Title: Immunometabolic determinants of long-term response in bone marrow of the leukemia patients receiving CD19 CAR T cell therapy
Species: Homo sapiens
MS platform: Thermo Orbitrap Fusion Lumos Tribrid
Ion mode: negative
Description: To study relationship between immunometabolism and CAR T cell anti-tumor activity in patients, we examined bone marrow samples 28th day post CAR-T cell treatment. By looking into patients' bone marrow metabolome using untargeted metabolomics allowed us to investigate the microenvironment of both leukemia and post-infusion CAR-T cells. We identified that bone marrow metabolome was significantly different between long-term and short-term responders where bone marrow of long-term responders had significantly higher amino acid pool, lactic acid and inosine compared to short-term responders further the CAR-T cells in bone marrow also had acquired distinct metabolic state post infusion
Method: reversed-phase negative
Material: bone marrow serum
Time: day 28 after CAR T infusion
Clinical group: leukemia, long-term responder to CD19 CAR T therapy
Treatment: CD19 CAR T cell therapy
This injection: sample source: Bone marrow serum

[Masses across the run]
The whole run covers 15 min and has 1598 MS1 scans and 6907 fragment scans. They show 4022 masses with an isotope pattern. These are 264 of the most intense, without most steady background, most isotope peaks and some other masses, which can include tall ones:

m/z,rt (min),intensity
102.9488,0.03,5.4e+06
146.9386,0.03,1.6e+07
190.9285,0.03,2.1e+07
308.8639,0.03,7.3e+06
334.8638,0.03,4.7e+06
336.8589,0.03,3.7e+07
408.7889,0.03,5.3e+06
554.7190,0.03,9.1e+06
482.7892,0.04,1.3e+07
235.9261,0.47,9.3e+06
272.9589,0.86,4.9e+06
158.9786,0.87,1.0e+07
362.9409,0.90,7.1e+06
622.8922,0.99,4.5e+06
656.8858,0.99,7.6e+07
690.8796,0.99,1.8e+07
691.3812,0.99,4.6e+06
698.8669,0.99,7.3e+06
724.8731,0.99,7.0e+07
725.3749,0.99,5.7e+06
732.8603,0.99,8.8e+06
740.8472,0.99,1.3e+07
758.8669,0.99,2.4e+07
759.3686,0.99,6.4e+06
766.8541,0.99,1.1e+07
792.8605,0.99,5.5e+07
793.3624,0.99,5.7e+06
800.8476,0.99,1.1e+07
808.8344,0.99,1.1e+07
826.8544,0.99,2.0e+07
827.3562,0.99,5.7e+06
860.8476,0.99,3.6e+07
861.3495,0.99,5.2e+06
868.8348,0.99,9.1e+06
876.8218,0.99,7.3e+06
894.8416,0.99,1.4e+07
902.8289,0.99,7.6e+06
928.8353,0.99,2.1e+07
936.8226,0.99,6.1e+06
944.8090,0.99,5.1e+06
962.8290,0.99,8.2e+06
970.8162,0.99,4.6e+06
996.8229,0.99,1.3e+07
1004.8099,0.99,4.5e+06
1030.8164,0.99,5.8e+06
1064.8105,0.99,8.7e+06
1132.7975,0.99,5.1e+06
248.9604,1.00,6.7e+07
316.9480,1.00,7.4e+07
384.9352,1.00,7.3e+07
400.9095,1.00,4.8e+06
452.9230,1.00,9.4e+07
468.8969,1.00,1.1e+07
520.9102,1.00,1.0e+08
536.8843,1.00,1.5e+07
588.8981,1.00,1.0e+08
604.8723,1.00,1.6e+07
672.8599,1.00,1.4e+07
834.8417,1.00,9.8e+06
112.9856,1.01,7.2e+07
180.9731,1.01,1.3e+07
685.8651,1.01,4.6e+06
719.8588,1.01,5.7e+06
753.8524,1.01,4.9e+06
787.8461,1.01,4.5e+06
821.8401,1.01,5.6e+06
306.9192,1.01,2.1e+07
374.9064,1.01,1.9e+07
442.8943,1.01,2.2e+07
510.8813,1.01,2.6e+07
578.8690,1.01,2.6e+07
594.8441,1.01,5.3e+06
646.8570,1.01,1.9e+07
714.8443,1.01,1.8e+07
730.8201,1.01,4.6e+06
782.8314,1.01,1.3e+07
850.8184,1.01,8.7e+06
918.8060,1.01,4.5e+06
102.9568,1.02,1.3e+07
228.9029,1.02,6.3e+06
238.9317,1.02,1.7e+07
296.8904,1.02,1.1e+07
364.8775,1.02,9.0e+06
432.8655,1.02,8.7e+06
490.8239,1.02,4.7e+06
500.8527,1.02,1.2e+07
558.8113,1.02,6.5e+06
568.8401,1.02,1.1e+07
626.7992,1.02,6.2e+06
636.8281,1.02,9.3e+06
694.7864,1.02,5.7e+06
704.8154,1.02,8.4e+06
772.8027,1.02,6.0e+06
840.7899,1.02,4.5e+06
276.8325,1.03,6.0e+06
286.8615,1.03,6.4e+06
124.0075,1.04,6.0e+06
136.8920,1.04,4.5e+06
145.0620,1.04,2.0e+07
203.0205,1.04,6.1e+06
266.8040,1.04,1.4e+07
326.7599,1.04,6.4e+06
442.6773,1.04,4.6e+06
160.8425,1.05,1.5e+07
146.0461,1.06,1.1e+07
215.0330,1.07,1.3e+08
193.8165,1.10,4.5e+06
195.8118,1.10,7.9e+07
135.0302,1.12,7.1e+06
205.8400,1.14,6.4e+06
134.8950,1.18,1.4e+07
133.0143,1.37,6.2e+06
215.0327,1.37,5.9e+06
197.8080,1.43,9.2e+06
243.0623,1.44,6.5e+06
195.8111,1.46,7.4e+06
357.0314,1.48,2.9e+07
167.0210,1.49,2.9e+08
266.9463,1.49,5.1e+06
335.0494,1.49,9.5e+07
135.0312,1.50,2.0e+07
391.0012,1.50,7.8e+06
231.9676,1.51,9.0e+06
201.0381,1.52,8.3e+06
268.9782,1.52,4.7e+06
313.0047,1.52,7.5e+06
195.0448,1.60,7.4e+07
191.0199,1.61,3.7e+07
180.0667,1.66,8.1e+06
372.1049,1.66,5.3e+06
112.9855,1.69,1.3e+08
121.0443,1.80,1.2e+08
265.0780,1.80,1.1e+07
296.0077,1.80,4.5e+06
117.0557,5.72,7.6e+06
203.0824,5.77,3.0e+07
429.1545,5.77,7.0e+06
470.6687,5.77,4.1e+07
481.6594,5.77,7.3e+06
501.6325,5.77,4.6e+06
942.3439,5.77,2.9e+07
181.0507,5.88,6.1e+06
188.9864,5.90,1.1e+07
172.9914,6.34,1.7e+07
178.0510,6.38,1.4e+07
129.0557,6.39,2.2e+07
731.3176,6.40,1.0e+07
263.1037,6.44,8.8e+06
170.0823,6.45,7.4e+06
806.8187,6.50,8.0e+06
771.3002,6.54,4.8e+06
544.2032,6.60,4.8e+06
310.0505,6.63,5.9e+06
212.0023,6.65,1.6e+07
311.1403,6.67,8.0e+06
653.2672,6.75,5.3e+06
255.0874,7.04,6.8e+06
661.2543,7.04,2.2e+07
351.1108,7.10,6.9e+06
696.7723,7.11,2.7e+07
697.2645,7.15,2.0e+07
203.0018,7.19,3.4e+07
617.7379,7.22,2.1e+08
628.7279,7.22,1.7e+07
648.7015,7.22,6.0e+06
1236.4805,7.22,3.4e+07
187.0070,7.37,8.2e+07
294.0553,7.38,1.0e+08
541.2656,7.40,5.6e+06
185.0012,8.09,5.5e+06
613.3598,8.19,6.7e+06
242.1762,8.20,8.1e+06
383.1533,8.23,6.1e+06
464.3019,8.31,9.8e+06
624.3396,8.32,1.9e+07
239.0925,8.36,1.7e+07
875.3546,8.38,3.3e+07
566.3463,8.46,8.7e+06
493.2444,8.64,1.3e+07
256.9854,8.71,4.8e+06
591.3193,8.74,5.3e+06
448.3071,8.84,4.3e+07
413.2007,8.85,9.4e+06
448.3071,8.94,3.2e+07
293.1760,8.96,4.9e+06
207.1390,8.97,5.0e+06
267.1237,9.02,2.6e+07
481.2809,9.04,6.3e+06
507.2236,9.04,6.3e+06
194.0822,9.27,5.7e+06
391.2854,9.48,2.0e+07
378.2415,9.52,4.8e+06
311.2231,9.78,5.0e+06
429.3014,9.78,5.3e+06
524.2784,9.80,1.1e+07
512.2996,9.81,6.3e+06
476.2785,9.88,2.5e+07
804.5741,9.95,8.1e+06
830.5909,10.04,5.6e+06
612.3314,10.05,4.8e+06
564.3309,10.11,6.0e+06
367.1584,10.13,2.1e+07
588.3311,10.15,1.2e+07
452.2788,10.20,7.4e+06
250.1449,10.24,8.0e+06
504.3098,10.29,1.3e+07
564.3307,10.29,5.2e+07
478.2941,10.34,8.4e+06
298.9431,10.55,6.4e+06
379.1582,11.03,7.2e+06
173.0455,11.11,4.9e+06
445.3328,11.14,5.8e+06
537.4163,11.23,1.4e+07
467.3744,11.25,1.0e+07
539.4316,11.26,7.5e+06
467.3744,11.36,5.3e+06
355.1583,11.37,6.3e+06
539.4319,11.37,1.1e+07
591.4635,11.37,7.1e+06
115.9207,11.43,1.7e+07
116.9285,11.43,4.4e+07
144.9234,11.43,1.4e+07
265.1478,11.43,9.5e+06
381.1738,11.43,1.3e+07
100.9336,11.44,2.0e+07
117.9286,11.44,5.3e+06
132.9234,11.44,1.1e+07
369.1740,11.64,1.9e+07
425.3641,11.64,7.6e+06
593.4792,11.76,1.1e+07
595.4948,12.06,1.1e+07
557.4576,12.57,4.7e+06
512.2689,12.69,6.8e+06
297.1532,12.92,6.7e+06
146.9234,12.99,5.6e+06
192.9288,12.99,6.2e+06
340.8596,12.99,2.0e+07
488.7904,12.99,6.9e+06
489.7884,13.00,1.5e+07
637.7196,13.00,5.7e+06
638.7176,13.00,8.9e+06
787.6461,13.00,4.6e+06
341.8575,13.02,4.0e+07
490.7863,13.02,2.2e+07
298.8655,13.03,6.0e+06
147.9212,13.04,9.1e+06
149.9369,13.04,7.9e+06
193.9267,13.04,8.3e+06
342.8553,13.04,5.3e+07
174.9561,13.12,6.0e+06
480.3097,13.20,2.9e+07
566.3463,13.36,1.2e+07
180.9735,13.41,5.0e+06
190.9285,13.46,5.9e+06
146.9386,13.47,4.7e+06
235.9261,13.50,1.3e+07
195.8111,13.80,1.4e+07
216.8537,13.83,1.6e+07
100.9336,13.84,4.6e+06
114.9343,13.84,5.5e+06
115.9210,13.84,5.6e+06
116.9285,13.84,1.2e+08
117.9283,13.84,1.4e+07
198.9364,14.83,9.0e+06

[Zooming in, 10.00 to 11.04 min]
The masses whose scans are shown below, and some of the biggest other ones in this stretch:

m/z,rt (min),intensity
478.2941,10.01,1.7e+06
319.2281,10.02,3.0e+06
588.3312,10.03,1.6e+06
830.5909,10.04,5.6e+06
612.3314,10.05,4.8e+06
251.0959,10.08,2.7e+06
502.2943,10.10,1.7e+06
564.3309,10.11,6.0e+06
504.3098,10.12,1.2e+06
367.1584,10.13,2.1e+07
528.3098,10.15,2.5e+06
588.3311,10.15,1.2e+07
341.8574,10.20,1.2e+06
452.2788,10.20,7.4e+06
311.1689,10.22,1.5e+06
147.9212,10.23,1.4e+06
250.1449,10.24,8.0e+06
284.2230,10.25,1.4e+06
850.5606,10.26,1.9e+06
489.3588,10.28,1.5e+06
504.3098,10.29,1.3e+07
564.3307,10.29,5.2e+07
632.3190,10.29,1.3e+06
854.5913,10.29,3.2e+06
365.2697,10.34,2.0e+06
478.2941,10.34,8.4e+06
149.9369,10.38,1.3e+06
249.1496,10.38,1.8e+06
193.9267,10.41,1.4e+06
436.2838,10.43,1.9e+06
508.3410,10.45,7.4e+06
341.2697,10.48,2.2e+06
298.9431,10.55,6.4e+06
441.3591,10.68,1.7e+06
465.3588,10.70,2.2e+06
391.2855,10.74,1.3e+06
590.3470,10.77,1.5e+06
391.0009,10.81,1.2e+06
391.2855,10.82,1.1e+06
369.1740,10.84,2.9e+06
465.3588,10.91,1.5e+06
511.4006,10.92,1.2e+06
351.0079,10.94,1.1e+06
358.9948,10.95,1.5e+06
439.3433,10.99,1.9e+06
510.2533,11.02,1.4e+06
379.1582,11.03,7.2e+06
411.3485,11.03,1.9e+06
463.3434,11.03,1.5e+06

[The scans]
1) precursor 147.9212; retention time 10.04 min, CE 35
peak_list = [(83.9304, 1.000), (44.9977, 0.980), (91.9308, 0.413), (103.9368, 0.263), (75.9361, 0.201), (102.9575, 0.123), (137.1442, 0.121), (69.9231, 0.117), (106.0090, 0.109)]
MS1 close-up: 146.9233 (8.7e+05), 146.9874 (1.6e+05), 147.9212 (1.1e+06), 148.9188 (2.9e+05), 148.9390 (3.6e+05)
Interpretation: Reads as inorganic or metal-containing ion. Confidence 0.80.

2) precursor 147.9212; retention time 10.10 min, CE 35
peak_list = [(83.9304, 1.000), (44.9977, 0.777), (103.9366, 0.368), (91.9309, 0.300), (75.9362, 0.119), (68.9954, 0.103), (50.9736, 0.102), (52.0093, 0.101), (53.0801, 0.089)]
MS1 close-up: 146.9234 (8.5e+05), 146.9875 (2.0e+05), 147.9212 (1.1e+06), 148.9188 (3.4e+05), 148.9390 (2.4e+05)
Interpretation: Reads as inorganic or metal-containing ion. Confidence 0.80.

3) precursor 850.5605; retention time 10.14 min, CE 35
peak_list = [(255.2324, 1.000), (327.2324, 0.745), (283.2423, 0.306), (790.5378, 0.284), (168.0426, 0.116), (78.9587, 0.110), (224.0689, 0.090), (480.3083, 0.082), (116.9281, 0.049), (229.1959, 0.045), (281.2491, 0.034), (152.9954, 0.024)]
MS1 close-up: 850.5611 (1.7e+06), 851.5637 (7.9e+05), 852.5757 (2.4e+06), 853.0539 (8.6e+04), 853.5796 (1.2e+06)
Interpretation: PC 16:0_22:6, C46H80NO8P, [M+HCOO]-; phosphatidylcholine by its class-specific fragments. Double-bond positions are not determined.
Peaks:
78.9587 O3P-
168.0426 C4H11NO4P-
224.0689 C7H15NO5P-
229.1959 C17H25-
255.2324 C16H31O2-
283.2423 C21H31-

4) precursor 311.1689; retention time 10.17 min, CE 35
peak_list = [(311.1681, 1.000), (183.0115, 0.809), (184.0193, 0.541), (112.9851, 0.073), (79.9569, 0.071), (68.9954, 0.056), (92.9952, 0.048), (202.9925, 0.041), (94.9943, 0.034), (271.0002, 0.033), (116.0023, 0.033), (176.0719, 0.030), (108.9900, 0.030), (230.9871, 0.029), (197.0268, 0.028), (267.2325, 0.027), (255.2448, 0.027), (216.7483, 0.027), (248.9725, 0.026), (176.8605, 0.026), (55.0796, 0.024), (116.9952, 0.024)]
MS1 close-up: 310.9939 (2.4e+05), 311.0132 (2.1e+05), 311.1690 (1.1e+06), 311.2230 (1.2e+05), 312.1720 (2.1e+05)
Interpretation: C17H27O3S-; most likely C17H28O3S as [M-H]-. No structure assigned. Confidence 0.93. Likely class: Benzene and substituted derivatives. This scan alone may not settle the call.
Possible structures for C17H28O3S [M-H]- (probability):
4-undecan-3-ylbenzenesulfonic acid, CCCCCCCCC(CC)c1ccc(S(=O)(=O)O)cc1 (0.12)
4-undecan-6-ylbenzenesulfonic acid, CCCCCC(CCCCC)c1ccc(S(=O)(=O)O)cc1 (0.10)
C11-LAS, CCCCCCC(CCCC)c1ccc(S(=O)(=O)O)cc1 (0.06)
4-undecan-2-ylbenzenesulfonic acid, CCCCCCCCCC(C)c1ccc(S(=O)(=O)O)cc1 (0.06)
not listed (0.66)
Peaks:
183.0115 C8H7O3S- loss of C9H20
184.0193 C8H8O3S-•
311.1681 precursor

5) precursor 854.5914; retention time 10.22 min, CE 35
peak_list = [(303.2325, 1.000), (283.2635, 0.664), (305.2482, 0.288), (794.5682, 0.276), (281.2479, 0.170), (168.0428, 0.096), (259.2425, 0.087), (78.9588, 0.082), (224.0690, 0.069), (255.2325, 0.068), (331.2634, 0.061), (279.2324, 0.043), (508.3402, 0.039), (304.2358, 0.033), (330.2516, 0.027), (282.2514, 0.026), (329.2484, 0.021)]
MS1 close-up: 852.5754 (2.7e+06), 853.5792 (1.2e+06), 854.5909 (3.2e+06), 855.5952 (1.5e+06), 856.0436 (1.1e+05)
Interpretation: PC 18:0_20:4, C46H84NO8P, [M+HCOO]-; phosphatidylcholine by its class-specific fragments.
Peaks:
78.9588 O3P-
168.0428 C4H11NO4P-
224.0690 C7H15NO5P-
255.2325 C16H31O2-
259.2425 C19H31-
281.2479 C18H33O2-
283.2635 C18H35O2-
331.2634 C22H35O2-
794.5682 C45H81NO8P- loss of C2H4O2

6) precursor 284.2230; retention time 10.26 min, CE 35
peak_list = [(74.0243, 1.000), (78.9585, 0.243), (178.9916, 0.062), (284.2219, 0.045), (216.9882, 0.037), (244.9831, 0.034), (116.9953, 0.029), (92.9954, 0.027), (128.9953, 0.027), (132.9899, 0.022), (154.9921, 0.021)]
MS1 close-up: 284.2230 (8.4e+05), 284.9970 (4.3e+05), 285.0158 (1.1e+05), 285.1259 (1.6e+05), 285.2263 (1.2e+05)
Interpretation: [M-H]- of C16H31NO3; a weak lead is Gly-C14:0, CCCCCCCCCCCCCC(=O)NCC(=O)O or something close to it. Confidence 0.53. Likely class: Carboxylic acids and derivatives.
Peaks:
74.0243 C2H4NO2-
284.2219 precursor

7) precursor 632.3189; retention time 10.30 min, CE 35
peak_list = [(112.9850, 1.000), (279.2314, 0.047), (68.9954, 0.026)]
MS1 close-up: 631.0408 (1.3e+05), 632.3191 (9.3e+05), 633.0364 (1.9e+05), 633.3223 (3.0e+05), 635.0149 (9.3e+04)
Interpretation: Ion formula C28H52NNaO11P-; adduct and structure open. Another ion of the same compound would help confirm this. Confidence 0.94.
Peaks:
112.9850 C2H2NaO4-
279.2314 C18H31O2-

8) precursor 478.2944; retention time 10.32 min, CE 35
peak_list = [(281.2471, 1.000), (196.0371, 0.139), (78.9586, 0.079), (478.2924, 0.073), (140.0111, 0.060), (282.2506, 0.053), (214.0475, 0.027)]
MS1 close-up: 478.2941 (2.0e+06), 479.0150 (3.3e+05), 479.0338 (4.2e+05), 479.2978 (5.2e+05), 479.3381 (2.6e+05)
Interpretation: [M-H]- of LPE 18:1, C23H46NO7P (rule-based lipid annotation).
Peaks:
78.9586 O3P-
140.0111 C2H7NO4P-
196.0371 C5H11NO5P-
281.2471 C18H33O2- loss of C5H12NO5P
478.2924 precursor

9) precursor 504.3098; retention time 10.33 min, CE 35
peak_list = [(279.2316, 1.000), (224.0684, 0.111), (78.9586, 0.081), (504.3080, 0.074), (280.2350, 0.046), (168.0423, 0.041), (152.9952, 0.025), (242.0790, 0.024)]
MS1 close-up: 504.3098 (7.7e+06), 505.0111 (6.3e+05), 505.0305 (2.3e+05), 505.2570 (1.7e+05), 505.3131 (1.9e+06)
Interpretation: Ion formula C25H47NO7P-; adduct and structure open. Confidence 1.00. Likely class: Glycerophospholipids.
Peaks:
78.9586 O3P-
168.0423 C4H11NO4P-
224.0684 C7H15NO5P-
279.2316 C18H31O2-
504.3080 precursor

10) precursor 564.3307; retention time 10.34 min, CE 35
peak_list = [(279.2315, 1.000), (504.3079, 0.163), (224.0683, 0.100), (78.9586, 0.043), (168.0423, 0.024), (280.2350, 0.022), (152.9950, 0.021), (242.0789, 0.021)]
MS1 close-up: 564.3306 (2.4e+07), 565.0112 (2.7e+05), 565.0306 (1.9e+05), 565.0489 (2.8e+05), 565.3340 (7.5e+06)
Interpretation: LPC 18:2, C26H50NO7P, [M+HCOO]-; lysophosphatidylcholine by its class-specific fragments.
Peaks:
78.9586 O3P-
224.0683 C7H15NO5P-
279.2315 C18H31O2-
504.3079 C25H47NO7P- loss of C2H4O2

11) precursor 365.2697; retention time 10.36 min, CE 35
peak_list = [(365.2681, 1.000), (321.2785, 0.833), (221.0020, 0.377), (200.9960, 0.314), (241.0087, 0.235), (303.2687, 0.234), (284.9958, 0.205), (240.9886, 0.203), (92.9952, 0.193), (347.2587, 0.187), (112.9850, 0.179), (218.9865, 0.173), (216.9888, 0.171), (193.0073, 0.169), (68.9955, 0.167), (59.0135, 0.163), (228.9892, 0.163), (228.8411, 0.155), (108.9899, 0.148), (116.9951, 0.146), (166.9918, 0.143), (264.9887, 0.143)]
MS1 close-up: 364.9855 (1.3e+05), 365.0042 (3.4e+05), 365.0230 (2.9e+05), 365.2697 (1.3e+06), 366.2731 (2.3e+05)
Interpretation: Tentatively the lipid FA 22:3;O2 (C22H38O4, [M-H]-). Some main peaks are unassigned, so the spectrum may be mixed.

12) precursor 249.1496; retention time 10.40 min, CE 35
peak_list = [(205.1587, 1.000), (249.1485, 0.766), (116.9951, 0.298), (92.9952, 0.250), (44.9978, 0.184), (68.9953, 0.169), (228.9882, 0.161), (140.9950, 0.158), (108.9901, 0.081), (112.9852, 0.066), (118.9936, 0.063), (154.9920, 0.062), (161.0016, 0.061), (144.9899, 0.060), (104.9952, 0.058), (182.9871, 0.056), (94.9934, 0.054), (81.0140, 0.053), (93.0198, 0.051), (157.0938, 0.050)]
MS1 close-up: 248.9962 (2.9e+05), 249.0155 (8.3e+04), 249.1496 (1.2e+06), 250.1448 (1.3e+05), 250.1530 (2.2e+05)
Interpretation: C15H21O3-; most likely C15H22O3 as [M-H]-. No structure assigned. Confidence 0.97.
Peaks:
44.9978 CHO2-
205.1587 C14H21O- loss of CO2
249.1485 precursor

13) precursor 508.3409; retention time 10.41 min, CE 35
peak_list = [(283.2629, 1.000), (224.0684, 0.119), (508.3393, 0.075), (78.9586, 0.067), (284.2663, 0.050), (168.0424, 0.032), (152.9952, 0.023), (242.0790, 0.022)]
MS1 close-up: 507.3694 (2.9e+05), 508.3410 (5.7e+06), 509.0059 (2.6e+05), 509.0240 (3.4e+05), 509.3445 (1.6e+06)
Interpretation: Ion formula C25H51NO7P-; adduct and structure open. Confidence 1.00. Likely class: Glycerophospholipids.
Peaks:
78.9586 O3P-
224.0684 C7H15NO5P-
283.2629 C18H35O2-
508.3393 precursor

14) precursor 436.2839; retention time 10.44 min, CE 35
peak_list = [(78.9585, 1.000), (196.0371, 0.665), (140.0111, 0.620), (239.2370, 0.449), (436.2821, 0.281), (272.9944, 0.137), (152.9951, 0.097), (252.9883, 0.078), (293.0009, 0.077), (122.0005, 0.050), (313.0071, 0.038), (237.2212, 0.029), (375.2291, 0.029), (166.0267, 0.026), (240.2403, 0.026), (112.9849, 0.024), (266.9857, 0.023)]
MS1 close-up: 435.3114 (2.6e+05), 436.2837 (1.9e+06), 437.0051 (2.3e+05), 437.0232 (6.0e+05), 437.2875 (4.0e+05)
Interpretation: Ion formula C21H43NO6P-; adduct and structure open. Confidence 1.00. Likely class: Glycerophospholipids.
Peaks:
78.9585 O3P-
122.0005 C2H5NO3P-
140.0111 C2H7NO4P-
152.9951 C3H6O5P-
196.0371 C5H11NO5P-
239.2370 C16H31O- loss of C5H12NO5P
436.2821 precursor

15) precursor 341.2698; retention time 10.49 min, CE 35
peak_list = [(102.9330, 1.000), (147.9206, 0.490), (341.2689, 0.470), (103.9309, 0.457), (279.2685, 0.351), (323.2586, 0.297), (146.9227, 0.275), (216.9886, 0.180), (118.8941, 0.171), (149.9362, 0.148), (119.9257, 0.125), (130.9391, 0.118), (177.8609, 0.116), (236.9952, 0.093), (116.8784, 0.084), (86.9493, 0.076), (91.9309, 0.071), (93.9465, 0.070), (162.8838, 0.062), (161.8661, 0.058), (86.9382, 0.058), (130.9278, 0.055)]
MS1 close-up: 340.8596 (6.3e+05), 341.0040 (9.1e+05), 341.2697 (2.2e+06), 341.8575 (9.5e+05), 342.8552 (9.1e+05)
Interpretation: C20H37O4-; most likely C20H38O4 as [M-H]-. No structure assigned. Some main peaks are unassigned, so the spectrum may be mixed. The spectrum may be mixed.

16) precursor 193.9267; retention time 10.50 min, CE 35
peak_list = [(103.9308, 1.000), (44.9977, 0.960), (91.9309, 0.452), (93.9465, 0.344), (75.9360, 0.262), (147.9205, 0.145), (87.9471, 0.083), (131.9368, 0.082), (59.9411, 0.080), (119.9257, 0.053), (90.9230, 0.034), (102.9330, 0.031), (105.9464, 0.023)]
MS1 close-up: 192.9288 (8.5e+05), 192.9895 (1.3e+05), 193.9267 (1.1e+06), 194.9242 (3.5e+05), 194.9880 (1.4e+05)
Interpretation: Reads as inorganic or metal-containing ion. Confidence 0.80.

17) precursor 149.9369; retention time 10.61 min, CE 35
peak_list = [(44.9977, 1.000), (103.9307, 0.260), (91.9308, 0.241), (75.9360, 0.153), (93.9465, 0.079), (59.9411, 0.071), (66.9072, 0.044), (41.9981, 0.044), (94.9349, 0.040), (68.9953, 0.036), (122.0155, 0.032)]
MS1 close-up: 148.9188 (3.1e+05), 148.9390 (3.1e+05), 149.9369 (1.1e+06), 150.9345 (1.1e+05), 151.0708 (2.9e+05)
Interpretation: Reads as inorganic or metal-containing ion. Confidence 0.80.

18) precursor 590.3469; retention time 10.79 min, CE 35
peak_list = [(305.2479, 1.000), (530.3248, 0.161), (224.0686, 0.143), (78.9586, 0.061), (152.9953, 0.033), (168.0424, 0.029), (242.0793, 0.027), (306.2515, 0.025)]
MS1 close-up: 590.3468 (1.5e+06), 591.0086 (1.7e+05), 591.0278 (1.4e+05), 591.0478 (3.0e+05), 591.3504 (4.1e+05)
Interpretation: Level 3: LPC 20:3 | C28H52NO7P | [M+HCOO]-.
Peaks:
78.9586 O3P-
224.0686 C7H15NO5P-

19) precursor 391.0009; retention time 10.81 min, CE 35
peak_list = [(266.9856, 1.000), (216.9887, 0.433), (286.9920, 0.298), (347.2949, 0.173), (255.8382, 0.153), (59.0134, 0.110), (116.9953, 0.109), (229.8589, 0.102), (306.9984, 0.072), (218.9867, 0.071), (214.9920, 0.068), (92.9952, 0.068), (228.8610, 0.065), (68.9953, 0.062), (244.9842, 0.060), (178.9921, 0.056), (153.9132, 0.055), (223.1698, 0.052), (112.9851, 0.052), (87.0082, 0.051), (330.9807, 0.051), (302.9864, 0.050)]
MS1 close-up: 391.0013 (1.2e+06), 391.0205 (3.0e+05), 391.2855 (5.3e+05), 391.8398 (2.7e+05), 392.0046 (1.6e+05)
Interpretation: No annotation.

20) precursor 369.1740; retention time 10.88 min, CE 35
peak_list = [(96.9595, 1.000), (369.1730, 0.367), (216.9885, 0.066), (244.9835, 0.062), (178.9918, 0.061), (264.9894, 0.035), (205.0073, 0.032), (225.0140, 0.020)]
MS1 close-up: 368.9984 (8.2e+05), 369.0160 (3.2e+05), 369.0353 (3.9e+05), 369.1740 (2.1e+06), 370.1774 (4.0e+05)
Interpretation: [M-H]- of C19H30O5S; a weak lead is epiandrosterone sulfate, CC12CCC3C(CCC4CC(OS(=O)(=O)O)CCC43C)C1CCC2=O or something close to it. Confidence 0.59. Likely class: Steroids and steroid derivatives. The spectrum may be mixed.
Possible structures for C19H30O5S [M-H]- (probability):
epiandrosterone sulfate, CC12CCC3C(CCC4CC(OS(=O)(=O)O)CCC43C)C1CCC2=O (0.50)
4-androsten-3beta,17beta-diol 17-sulfate, CC12CCC(O)C=C1CCC1C2CCC2(C)C(OS(=O)(=O)O)CCC12 (0.07)
CC12CCCCC1=CCC1C2CCC2(C(O)OS(=O)(=O)O)CCCC12 (0.05)
not listed (0.38)
Peaks:
96.9595 HO4S-
369.1730 precursor

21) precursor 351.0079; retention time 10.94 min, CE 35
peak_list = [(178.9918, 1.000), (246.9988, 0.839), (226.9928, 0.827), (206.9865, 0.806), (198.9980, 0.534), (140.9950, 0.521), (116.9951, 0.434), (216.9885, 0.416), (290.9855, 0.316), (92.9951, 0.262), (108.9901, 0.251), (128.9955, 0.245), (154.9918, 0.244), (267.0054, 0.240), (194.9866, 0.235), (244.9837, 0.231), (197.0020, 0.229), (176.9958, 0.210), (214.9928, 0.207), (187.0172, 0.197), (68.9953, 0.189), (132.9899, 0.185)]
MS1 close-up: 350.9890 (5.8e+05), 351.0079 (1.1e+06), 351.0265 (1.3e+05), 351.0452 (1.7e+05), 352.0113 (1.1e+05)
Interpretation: Precursor loses C2H4O2 to 290.9855.

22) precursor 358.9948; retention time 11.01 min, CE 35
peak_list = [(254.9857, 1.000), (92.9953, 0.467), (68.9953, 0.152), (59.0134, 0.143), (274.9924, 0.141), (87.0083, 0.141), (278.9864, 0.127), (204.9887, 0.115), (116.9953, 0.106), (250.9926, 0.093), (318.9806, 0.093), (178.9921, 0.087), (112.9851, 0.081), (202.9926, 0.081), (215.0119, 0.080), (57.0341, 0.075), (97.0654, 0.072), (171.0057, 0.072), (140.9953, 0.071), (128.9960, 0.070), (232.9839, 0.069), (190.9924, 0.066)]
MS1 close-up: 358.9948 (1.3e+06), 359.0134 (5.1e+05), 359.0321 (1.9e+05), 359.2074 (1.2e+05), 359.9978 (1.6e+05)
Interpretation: Reads as metal adduct ion. Confidence 0.78.

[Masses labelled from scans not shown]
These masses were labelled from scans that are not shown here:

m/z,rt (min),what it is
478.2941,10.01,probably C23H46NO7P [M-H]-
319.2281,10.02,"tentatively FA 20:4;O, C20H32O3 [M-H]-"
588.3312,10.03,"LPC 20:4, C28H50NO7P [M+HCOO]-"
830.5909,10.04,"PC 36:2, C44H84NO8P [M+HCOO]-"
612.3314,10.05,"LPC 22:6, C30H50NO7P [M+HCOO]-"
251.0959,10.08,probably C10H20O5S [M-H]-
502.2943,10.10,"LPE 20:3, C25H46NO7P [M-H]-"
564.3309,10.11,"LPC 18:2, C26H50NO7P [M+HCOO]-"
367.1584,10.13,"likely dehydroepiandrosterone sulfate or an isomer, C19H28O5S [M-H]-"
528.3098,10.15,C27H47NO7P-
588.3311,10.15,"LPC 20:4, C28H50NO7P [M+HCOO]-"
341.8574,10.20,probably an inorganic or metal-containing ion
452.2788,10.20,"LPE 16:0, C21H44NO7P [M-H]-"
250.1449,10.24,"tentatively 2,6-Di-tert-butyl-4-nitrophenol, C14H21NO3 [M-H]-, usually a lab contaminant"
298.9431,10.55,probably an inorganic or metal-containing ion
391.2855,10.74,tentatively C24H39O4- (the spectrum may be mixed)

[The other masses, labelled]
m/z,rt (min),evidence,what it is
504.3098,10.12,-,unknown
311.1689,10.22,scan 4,probably C17H28O3S [M-H]-
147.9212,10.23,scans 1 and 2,probably an inorganic or metal-containing ion
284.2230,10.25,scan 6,"tentatively Gly-C14:0 or an isomer, C16H31NO3 [M-H]-"
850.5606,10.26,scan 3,"PC 16:0_22:6, C46H80NO8P [M+HCOO]-"
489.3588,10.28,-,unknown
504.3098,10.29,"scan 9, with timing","C25H47NO7P-, probably an in-source fragment of the molecule that gives 564.3307 (LPC 18:2)"
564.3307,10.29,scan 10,"LPC 18:2, C26H50NO7P [M+HCOO]-"
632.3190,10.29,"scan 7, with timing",probably [M+HCOO+HCOONa]- of the molecule that gives 564.3307 (LPC 18:2)
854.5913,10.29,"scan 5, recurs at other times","PC 18:0_20:4, C46H84NO8P [M+HCOO]- (perhaps background, or a peak's tail)"
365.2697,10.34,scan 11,"tentatively FA 22:3;O2, C22H38O4 [M-H]- (the spectrum may be mixed)"
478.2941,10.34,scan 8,"LPE 18:1, C23H46NO7P [M-H]-"
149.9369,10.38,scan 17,probably an inorganic or metal-containing ion
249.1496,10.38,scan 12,probably C15H22O3 [M-H]-
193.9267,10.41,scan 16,probably an inorganic or metal-containing ion
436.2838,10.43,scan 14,C21H43NO6P-
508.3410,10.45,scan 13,C25H51NO7P-
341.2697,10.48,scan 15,probably C20H38O4 [M-H]- (the spectrum may be mixed)
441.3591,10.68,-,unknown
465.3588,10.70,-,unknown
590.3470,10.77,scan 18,"LPC 20:3, C28H52NO7P [M+HCOO]-"
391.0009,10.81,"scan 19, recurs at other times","unknown (perhaps background, or a peak's tail)"
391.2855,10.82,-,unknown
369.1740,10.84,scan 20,"tentatively epiandrosterone sulfate or an isomer, C19H30O5S [M-H]- (the spectrum may be mixed)"
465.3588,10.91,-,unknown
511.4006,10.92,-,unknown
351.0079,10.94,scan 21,unknown
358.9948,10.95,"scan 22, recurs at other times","probably a metal adduct ion (perhaps background, or a peak's tail)"
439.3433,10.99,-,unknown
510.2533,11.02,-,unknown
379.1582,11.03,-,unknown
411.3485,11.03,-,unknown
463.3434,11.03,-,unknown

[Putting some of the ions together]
- At 10.29 min, 3 masses probably come from one molecule, LPC 18:2 (C26H50NO7P): 564.3307 [M+HCOO]-, 632.3190 [M+HCOO+HCOONa]- and 504.3098 fragment.